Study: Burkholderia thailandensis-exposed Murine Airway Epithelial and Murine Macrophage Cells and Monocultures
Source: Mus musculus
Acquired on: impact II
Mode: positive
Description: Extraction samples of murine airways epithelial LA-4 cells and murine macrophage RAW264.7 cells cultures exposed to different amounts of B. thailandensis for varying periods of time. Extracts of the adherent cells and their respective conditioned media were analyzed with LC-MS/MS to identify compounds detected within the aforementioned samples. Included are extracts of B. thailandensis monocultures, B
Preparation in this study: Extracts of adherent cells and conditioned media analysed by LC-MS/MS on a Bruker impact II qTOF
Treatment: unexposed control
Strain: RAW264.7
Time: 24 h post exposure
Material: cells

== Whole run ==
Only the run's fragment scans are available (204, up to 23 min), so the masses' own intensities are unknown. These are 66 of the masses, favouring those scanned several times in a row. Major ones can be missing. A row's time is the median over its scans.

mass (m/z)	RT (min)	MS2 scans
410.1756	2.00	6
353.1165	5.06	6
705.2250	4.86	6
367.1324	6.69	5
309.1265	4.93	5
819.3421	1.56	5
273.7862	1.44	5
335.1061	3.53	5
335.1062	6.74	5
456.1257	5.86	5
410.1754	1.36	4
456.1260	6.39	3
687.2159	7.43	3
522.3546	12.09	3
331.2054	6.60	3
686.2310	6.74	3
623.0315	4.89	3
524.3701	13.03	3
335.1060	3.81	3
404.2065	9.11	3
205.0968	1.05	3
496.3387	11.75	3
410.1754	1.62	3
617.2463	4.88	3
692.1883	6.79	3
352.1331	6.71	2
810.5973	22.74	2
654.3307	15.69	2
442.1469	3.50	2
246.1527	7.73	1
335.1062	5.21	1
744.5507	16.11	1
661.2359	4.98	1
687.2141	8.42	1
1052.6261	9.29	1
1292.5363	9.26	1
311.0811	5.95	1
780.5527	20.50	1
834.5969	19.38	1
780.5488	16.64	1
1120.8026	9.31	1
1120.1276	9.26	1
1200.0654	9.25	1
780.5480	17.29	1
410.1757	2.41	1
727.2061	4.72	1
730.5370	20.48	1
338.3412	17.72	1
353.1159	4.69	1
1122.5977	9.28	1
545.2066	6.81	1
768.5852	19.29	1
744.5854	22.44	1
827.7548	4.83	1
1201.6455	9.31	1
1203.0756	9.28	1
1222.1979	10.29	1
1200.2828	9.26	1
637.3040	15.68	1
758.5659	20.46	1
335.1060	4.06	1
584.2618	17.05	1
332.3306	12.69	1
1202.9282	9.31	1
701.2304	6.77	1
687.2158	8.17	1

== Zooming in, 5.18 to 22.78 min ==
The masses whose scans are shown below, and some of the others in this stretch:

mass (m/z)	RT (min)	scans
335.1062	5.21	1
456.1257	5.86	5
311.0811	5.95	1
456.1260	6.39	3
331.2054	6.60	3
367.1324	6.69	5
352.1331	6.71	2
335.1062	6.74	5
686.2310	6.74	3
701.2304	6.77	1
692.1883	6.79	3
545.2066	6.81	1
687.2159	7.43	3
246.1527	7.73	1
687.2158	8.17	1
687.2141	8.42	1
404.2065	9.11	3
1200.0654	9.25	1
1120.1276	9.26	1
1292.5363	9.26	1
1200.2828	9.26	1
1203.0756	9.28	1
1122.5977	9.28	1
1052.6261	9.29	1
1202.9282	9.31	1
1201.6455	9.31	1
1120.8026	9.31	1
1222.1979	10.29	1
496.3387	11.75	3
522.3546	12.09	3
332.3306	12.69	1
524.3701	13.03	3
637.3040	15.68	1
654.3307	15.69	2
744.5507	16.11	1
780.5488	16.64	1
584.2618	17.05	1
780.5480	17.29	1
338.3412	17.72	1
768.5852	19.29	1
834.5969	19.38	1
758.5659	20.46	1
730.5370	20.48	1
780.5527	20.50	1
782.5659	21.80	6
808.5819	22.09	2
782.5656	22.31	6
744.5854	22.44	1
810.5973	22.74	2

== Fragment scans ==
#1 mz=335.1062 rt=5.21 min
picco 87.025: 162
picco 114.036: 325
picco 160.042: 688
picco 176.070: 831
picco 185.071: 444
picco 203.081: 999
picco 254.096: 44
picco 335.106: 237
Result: [M+H]+ of C16H18N2O4S; a weak lead is Penicillin G, CC1(C)SC2C(NC(=O)Cc3ccccc3)C(=O)N2C1C(=O)O or something close to it. Confidence 0.55.
Annotated peaks: 87.025: C4H7S+ | 114.036: C5H8NS+ | 160.042: C6H10NO2S+ | 176.070: C10H10NO2+ | 185.071: C11H9N2O+ | 203.081: C11H11N2O2+ | 335.106: C16H19N2O4S+ (precursor)

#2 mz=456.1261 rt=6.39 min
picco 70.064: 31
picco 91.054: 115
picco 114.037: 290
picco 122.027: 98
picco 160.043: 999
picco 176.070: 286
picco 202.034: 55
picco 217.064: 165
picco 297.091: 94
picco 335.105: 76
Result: [M+H]+ of C19H25N3O6S2; a weak lead is benzylpenicilloyl-cysteine, CC1(C)SC(C(NC(=O)Cc2ccccc2)C(=O)NC(CS)C(=O)O)NC1C(=O)O or something close to it. Confidence 0.59. Likely class: Carboxylic acids and derivatives.
Annotated peaks: 91.054: C7H7+ | 114.037: C5H8NS+ | 122.027: C3H8NO2S+ | 160.043: C6H10NO2S+ | 176.070: C10H10NO2+ | 297.091: C13H17N2O4S+ | 335.105: C16H19N2O4S+

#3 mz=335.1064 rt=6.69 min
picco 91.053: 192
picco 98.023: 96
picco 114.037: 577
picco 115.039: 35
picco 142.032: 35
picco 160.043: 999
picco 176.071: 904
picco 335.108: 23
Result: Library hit: Penicillin G; C16H18N2O4S; [M+H]+; c1(CC(=O)NC2C(=O)N3C2SC(C)(C)C3C(=O)O)ccccc1. Stereochemistry is not determined.
Annotated peaks: 91.053: C7H7+ benzyl/tropylium | 98.023: C4H4NO2+ | 114.037: C5H8NS+ | 142.032: C6H8NOS+ | 160.043: C6H10NO2S+ | 176.071: C10H10NO2+ | 335.108: C16H19N2O4S+ (precursor)

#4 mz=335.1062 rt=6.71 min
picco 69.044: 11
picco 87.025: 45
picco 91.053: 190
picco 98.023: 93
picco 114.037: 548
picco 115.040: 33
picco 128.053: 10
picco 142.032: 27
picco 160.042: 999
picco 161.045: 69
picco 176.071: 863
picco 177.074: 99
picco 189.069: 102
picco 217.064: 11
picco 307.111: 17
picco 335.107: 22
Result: [M+H]+ of Penicillin G (C16H18N2O4S); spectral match. CC1(C)SC2C(NC(=O)Cc3ccccc3)C(=O)N2C1C(=O)O.
Annotated peaks: 69.044: C3H5N2+ | 87.025: C4H7S+ | 91.053: C7H7+ benzyl/tropylium | 98.023: C4H4NO2+ | 114.037: C5H8NS+ | 142.032: C6H8NOS+ | 160.042: C6H10NO2S+ | 176.071: C10H10NO2+ | 217.064: C8H13N2O3S+ (piece *NC1C(=O)N2C1SC(C)(C)C2C(=O)O) | 307.111: C15H19N2O3S+ | 335.107: C16H19N2O4S+ (precursor)

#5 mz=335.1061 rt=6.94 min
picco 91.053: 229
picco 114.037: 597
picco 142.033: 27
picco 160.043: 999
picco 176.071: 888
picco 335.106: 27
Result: [M+H]+, C16H18N2O4S, OC(=O)C1N2C(=O)C(NC(=O)Cc3ccccc3)C2SC1(C)C, Penicillin G [level 2].
Annotated peaks: 91.053: C7H7+ benzyl/tropylium | 114.037: C5H8NS+ | 142.033: C6H8NOS+ | 160.043: C6H10NO2S+ | 176.071: C10H10NO2+ | 335.106: C16H19N2O4S+ (precursor)

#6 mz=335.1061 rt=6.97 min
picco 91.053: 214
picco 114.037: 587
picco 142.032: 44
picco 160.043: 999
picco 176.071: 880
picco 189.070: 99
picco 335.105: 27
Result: [M+H]+ of Penicillin G (C16H18N2O4S); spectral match. CC1(C)SC2C(NC(=O)Cc3ccccc3)C(=O)N2C1C(=O)O.
Annotated peaks: 91.053: C7H7+ benzyl/tropylium | 114.037: C5H8NS+ | 142.032: C6H8NOS+ | 160.043: C6H10NO2S+ | 176.071: C10H10NO2+ | 335.105: C16H19N2O4S+ (precursor)

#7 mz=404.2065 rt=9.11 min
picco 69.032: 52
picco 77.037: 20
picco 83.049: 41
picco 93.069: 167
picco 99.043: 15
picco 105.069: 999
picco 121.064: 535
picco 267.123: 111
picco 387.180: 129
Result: Likely formula C22H26O6 ([M+NH4]+, ion C22H30NO6+). Confidence 0.94.
Annotated peaks: 83.049: C5H7O+ | 93.069: C7H9+ | 105.069: C8H9+ | 121.064: C8H9O+ | 267.123: C14H19O5+ | 387.180: C22H27O6+
Possible structures for C22H26O6 [M+NH4]+ (probability): Cc1ccc(C2OC3COC(c4ccc(C)cc4)OC3C(C(O)CO)O2)cc1 0.47 | Cc1ccc(C2OCC(C(O)C(O)C3COC(c4ccc(C)cc4)O3)O2)cc1 0.09 | Cc1ccccc1C1OC2COC(c3ccccc3C)OC2C(C(O)CO)O1 0.04 | Cc1ccc(C2OCC(C3OC(c4ccc(C)cc4)OC3C(O)CO)O2)cc1 0.03 | not listed 0.37

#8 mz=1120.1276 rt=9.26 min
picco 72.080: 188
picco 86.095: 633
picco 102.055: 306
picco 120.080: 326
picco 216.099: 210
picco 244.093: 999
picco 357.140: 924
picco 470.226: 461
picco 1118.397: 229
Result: By mass alone: 102.055 C4H8NO2+, 86.095 C5H12N+, 72.080 C4H10N+. Possible markers: 86.095 (leucine or isoleucine immonium). Formula: undetermined. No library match.

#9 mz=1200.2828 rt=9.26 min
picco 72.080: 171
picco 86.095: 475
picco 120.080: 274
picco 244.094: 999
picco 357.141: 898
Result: By mass alone: 86.095 C5H12N+, 72.080 C4H10N+. Possible markers: 86.095 (leucine or isoleucine immonium). Formula: undetermined. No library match.

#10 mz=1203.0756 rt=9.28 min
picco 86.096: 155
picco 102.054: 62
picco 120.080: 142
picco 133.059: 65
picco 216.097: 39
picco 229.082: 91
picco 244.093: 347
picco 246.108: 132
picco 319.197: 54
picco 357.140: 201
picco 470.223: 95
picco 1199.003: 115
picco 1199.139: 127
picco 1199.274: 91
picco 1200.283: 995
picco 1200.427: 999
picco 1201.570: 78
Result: By mass alone: 102.054 C4H8NO2+, 86.096 C5H12N+. Possible markers: 86.096 (leucine or isoleucine immonium). Formula: undetermined. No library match.

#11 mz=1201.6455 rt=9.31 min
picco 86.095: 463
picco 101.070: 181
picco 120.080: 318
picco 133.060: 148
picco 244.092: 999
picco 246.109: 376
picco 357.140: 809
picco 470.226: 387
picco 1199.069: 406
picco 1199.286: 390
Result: By mass alone: 120.080 C8H10N+, 101.070 C4H9N2O+. Possible markers: 120.080 (phenylalanine immonium). Formula: undetermined. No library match.

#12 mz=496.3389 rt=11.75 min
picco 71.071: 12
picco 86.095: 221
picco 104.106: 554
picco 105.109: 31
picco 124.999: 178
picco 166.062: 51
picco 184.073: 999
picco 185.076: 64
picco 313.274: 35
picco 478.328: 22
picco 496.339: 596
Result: [M+H]+ of LPC 16:0, C24H50NO7P (rule-based lipid annotation).
Annotated peaks: 86.095: C5H12N+ | 104.106: C5H14NO+ | 124.999: C2H6O4P+ | 166.062: C5H13NO3P+ | 184.073: C5H15NO4P+ | 496.339: C24H51NO7P+ (precursor)

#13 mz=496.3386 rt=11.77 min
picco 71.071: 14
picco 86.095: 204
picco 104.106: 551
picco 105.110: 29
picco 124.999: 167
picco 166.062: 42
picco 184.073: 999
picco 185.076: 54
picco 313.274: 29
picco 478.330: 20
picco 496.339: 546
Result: Level 3: LPC 16:0 | C24H50NO7P | [M+H]+.
Annotated peaks: 86.095: C5H12N+ | 104.106: C5H14NO+ | 124.999: C2H6O4P+ | 166.062: C5H13NO3P+ | 184.073: C5H15NO4P+ | 496.339: C24H51NO7P+ (precursor)

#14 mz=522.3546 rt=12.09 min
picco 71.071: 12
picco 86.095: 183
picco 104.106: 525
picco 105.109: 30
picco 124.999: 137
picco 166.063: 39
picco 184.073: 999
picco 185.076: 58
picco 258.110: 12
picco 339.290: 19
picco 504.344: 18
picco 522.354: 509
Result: Fragments are those of a lysophosphatidylcholine. Mass fits LPC 18:1, C26H52NO7P, as [M+H]+. The chain is known only by its carbons and double bonds.
Annotated peaks: 86.095: C5H12N+ | 104.106: C5H14NO+ | 124.999: C2H6O4P+ | 184.073: C5H15NO4P+ | 522.354: C26H53NO7P+ (precursor)

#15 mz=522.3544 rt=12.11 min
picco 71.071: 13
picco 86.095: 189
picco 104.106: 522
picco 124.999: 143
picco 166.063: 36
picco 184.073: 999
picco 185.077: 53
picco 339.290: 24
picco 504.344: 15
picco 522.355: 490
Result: Fragments are those of a lysophosphatidylcholine. Mass fits LPC 18:1, C26H52NO7P, as [M+H]+.
Annotated peaks: 86.095: C5H12N+ | 104.106: C5H14NO+ | 124.999: C2H6O4P+ | 184.073: C5H15NO4P+ | 522.355: C26H53NO7P+ (precursor)

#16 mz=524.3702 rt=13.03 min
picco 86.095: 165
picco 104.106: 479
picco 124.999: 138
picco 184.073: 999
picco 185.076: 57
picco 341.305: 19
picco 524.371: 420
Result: [M+H]+ of LPC 18:0, C26H54NO7P (rule-based lipid annotation).
Annotated peaks: 86.095: C5H12N+ | 104.106: C5H14NO+ | 124.999: C2H6O4P+ | 184.073: C5H15NO4P+ | 524.371: C26H55NO7P+ (precursor)

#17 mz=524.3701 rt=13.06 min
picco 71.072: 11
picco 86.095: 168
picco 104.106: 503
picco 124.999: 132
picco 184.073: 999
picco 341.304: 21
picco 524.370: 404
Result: lysophosphatidylcholine; LPC 18:0; C26H54NO7P; [M+H]+.
Annotated peaks: 86.095: C5H12N+ | 104.106: C5H14NO+ | 124.999: C2H6O4P+ | 184.073: C5H15NO4P+ | 524.370: C26H55NO7P+ (precursor)

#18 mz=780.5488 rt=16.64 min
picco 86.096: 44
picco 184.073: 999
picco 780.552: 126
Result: Likely formula C44H78NO8P ([M+H]+, ion C44H79NO8P+). Confidence 0.97.
Annotated peaks: 86.096: C5H12N+ | 184.073: C5H15NO4P+ | 780.552: C44H79NO8P+ (precursor)

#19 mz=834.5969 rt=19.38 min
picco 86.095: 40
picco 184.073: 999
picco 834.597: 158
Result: Probably PC 40:6, C48H84NO8P, as [M+H]+. Confidence 0.84.
Annotated peaks: 184.073: C5H15NO4P+ | 834.597: C48H85NO8P+ (precursor)

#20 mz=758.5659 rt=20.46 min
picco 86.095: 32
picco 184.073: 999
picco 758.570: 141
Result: Probably PC 34:2, C42H80NO8P, as [M+H]+. Confidence 0.88.
Annotated peaks: 184.073: C5H15NO4P+ | 758.570: C42H81NO8P+ (precursor)

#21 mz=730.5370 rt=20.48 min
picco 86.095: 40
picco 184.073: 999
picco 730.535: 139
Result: Likely formula C40H76NO8P ([M+H]+, ion C40H77NO8P+). Confidence 0.88. Likely class: Glycerophospholipids.
Annotated peaks: 86.095: C5H12N+ | 184.073: C5H15NO4P+ | 730.535: C40H77NO8P+ (precursor)

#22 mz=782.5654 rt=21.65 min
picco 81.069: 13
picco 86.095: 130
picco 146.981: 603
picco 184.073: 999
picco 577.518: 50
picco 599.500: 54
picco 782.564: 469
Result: Composition C42H82NNaO8P+; not identified further. Confidence 0.95.
Annotated peaks: 86.095: C5H12N+ | 146.981: C2H5NaO4P+ | 782.564: C42H82NNaO8P+ (precursor)

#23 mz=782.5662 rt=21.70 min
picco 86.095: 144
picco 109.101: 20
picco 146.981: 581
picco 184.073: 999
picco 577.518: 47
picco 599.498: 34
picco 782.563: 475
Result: Composition C42H82NNaO8P+; not identified further. Confidence 0.95.
Annotated peaks: 86.095: C5H12N+ | 146.981: C2H5NaO4P+ | 782.563: C42H82NNaO8P+ (precursor)

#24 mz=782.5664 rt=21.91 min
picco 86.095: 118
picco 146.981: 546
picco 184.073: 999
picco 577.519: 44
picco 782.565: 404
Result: Likely formula C44H80NO8P ([M+H]+, ion C44H81NO8P+). A better scan would help confirm this. Confidence 0.74.
Annotated peaks: 86.095: C5H12N+ | 184.073: C5H15NO4P+ | 577.519: C37H69O4+ | 782.565: C44H81NO8P+ (precursor)

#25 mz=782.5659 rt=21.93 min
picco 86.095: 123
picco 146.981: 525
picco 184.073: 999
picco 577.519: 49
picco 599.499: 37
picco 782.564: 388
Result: Tentative composition C42H82NNaO8P+. Confidence 0.79.
Annotated peaks: 86.095: C5H12N+ | 146.981: C2H5NaO4P+ | 782.564: C42H82NNaO8P+ (precursor)

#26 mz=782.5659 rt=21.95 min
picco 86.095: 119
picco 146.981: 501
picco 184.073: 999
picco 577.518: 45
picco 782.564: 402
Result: Composition C42H82NNaO8P+; not identified further. Confidence 0.95.
Annotated peaks: 86.095: C5H12N+ | 146.981: C2H5NaO4P+ | 782.564: C42H82NNaO8P+ (precursor)

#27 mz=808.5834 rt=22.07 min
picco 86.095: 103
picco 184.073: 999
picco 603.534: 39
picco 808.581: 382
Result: Likely formula C46H82NO8P ([M+H]+, ion C46H83NO8P+). Confidence 0.90.
Annotated peaks: 86.095: C5H12N+ | 184.073: C5H15NO4P+ | 808.581: C46H83NO8P+ (precursor)

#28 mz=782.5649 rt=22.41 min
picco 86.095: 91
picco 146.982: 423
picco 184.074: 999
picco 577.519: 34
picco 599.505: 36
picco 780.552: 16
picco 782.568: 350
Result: Composition C42H82NNaO8P+; not identified further. Confidence 0.95.
Annotated peaks: 86.095: C5H12N+ | 146.982: C2H5NaO4P+ | 782.568: C42H82NNaO8P+ (precursor)

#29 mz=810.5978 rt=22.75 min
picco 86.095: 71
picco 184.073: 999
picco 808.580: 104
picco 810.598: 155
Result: Likely formula C46H84NO8P ([M+H]+, ion C46H85NO8P+). Confidence 0.92. Likely class: Glycerophospholipids.
Annotated peaks: 86.095: C5H12N+ | 184.073: C5H15NO4P+ | 810.598: C46H85NO8P+ (precursor)

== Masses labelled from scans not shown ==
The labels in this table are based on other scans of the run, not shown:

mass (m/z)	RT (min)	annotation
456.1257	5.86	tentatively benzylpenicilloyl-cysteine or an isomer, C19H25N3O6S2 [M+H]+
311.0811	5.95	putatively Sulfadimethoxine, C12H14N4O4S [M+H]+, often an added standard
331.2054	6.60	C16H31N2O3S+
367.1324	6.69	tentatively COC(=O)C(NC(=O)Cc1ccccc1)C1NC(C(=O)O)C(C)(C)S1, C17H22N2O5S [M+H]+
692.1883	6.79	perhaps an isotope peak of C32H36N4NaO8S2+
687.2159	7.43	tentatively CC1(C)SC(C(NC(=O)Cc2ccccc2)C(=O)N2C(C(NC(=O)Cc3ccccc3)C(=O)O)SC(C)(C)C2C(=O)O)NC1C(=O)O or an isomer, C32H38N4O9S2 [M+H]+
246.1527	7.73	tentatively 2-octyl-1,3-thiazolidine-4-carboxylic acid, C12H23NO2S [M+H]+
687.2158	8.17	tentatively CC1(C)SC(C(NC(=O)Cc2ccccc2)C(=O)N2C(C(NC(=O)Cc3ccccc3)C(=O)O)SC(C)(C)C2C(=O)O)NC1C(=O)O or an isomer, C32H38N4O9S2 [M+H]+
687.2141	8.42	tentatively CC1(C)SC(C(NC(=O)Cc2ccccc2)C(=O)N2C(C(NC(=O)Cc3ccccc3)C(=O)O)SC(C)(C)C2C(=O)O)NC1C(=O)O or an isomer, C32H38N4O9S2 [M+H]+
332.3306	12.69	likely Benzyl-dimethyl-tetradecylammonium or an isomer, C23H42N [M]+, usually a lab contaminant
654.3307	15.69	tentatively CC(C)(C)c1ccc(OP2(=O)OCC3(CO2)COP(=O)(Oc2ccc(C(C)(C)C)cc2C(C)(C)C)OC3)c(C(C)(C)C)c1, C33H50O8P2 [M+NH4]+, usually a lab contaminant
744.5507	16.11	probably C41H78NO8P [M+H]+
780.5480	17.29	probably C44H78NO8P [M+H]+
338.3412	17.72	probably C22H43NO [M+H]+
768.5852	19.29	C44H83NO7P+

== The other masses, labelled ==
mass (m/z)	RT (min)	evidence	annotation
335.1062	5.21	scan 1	tentatively Penicillin G or an isomer, C16H18N2O4S [M+H]+
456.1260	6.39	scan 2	tentatively benzylpenicilloyl-cysteine or an isomer, C19H25N3O6S2 [M+H]+
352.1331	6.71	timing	probably [M+NH4]+ of the molecule that gives 335.1062 (putatively Penicillin G)
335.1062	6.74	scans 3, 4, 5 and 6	putatively Penicillin G, C16H18N2O4S [M+H]+
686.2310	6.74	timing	probably [2M+NH4]+ of the molecule that gives 335.1062 (putatively Penicillin G)
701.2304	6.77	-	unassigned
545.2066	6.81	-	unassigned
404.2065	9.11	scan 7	probably C22H26O6 [M+NH4]+
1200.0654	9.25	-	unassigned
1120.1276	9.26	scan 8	unassigned
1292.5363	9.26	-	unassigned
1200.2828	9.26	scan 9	unassigned
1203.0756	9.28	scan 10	unassigned
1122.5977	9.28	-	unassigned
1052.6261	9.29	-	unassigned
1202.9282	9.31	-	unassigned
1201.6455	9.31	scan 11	unassigned
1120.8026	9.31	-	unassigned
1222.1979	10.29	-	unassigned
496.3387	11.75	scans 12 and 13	LPC 16:0, C24H50NO7P [M+H]+
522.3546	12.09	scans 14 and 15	LPC 18:1, C26H52NO7P [M+H]+
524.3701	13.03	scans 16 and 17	LPC 18:0, C26H54NO7P [M+H]+
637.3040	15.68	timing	probably [M+H]+ of the molecule that gives 654.3307 (C33H50O8P2), usually a lab contaminant
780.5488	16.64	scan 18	probably C44H78NO8P [M+H]+
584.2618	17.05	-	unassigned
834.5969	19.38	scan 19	likely PC 40:6, C48H84NO8P [M+H]+
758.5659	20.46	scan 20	likely PC 34:2, C42H80NO8P [M+H]+
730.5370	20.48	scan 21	probably C40H76NO8P [M+H]+
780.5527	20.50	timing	probably [M+Na]+ of the molecule that gives 758.5659 (likely PC 34:2)
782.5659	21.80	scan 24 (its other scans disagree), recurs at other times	probably C44H80NO8P [M+H]+ (perhaps background, or a peak's tail)
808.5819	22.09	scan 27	probably C46H82NO8P [M+H]+
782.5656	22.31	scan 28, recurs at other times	C42H82NNaO8P+ (perhaps background, or a peak's tail)
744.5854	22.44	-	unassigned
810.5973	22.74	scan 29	probably C46H84NO8P [M+H]+

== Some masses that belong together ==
- At 6.74 min, 3 masses probably come from one molecule, putatively Penicillin G (C16H18N2O4S): 335.1062 [M+H]+, 352.1331 [M+NH4]+ and 686.2310 [2M+NH4]+.
- At 15.69 min, 2 masses probably come from one molecule, tentatively CC(C)(C)c1ccc(OP2(=O)OCC3(CO2)COP(=O)(Oc2ccc(C(C)(C)C)cc2C(C)(C)C)OC3)c(C(C)(C)C)c1 (C33H50O8P2), usually a lab contaminant: 654.3307 [M+NH4]+ and 637.3040 [M+H]+.
- At 20.46 min, 2 masses probably come from one molecule, likely PC 34:2 (C42H80NO8P): 758.5659 [M+H]+ and 780.5527 [M+Na]+.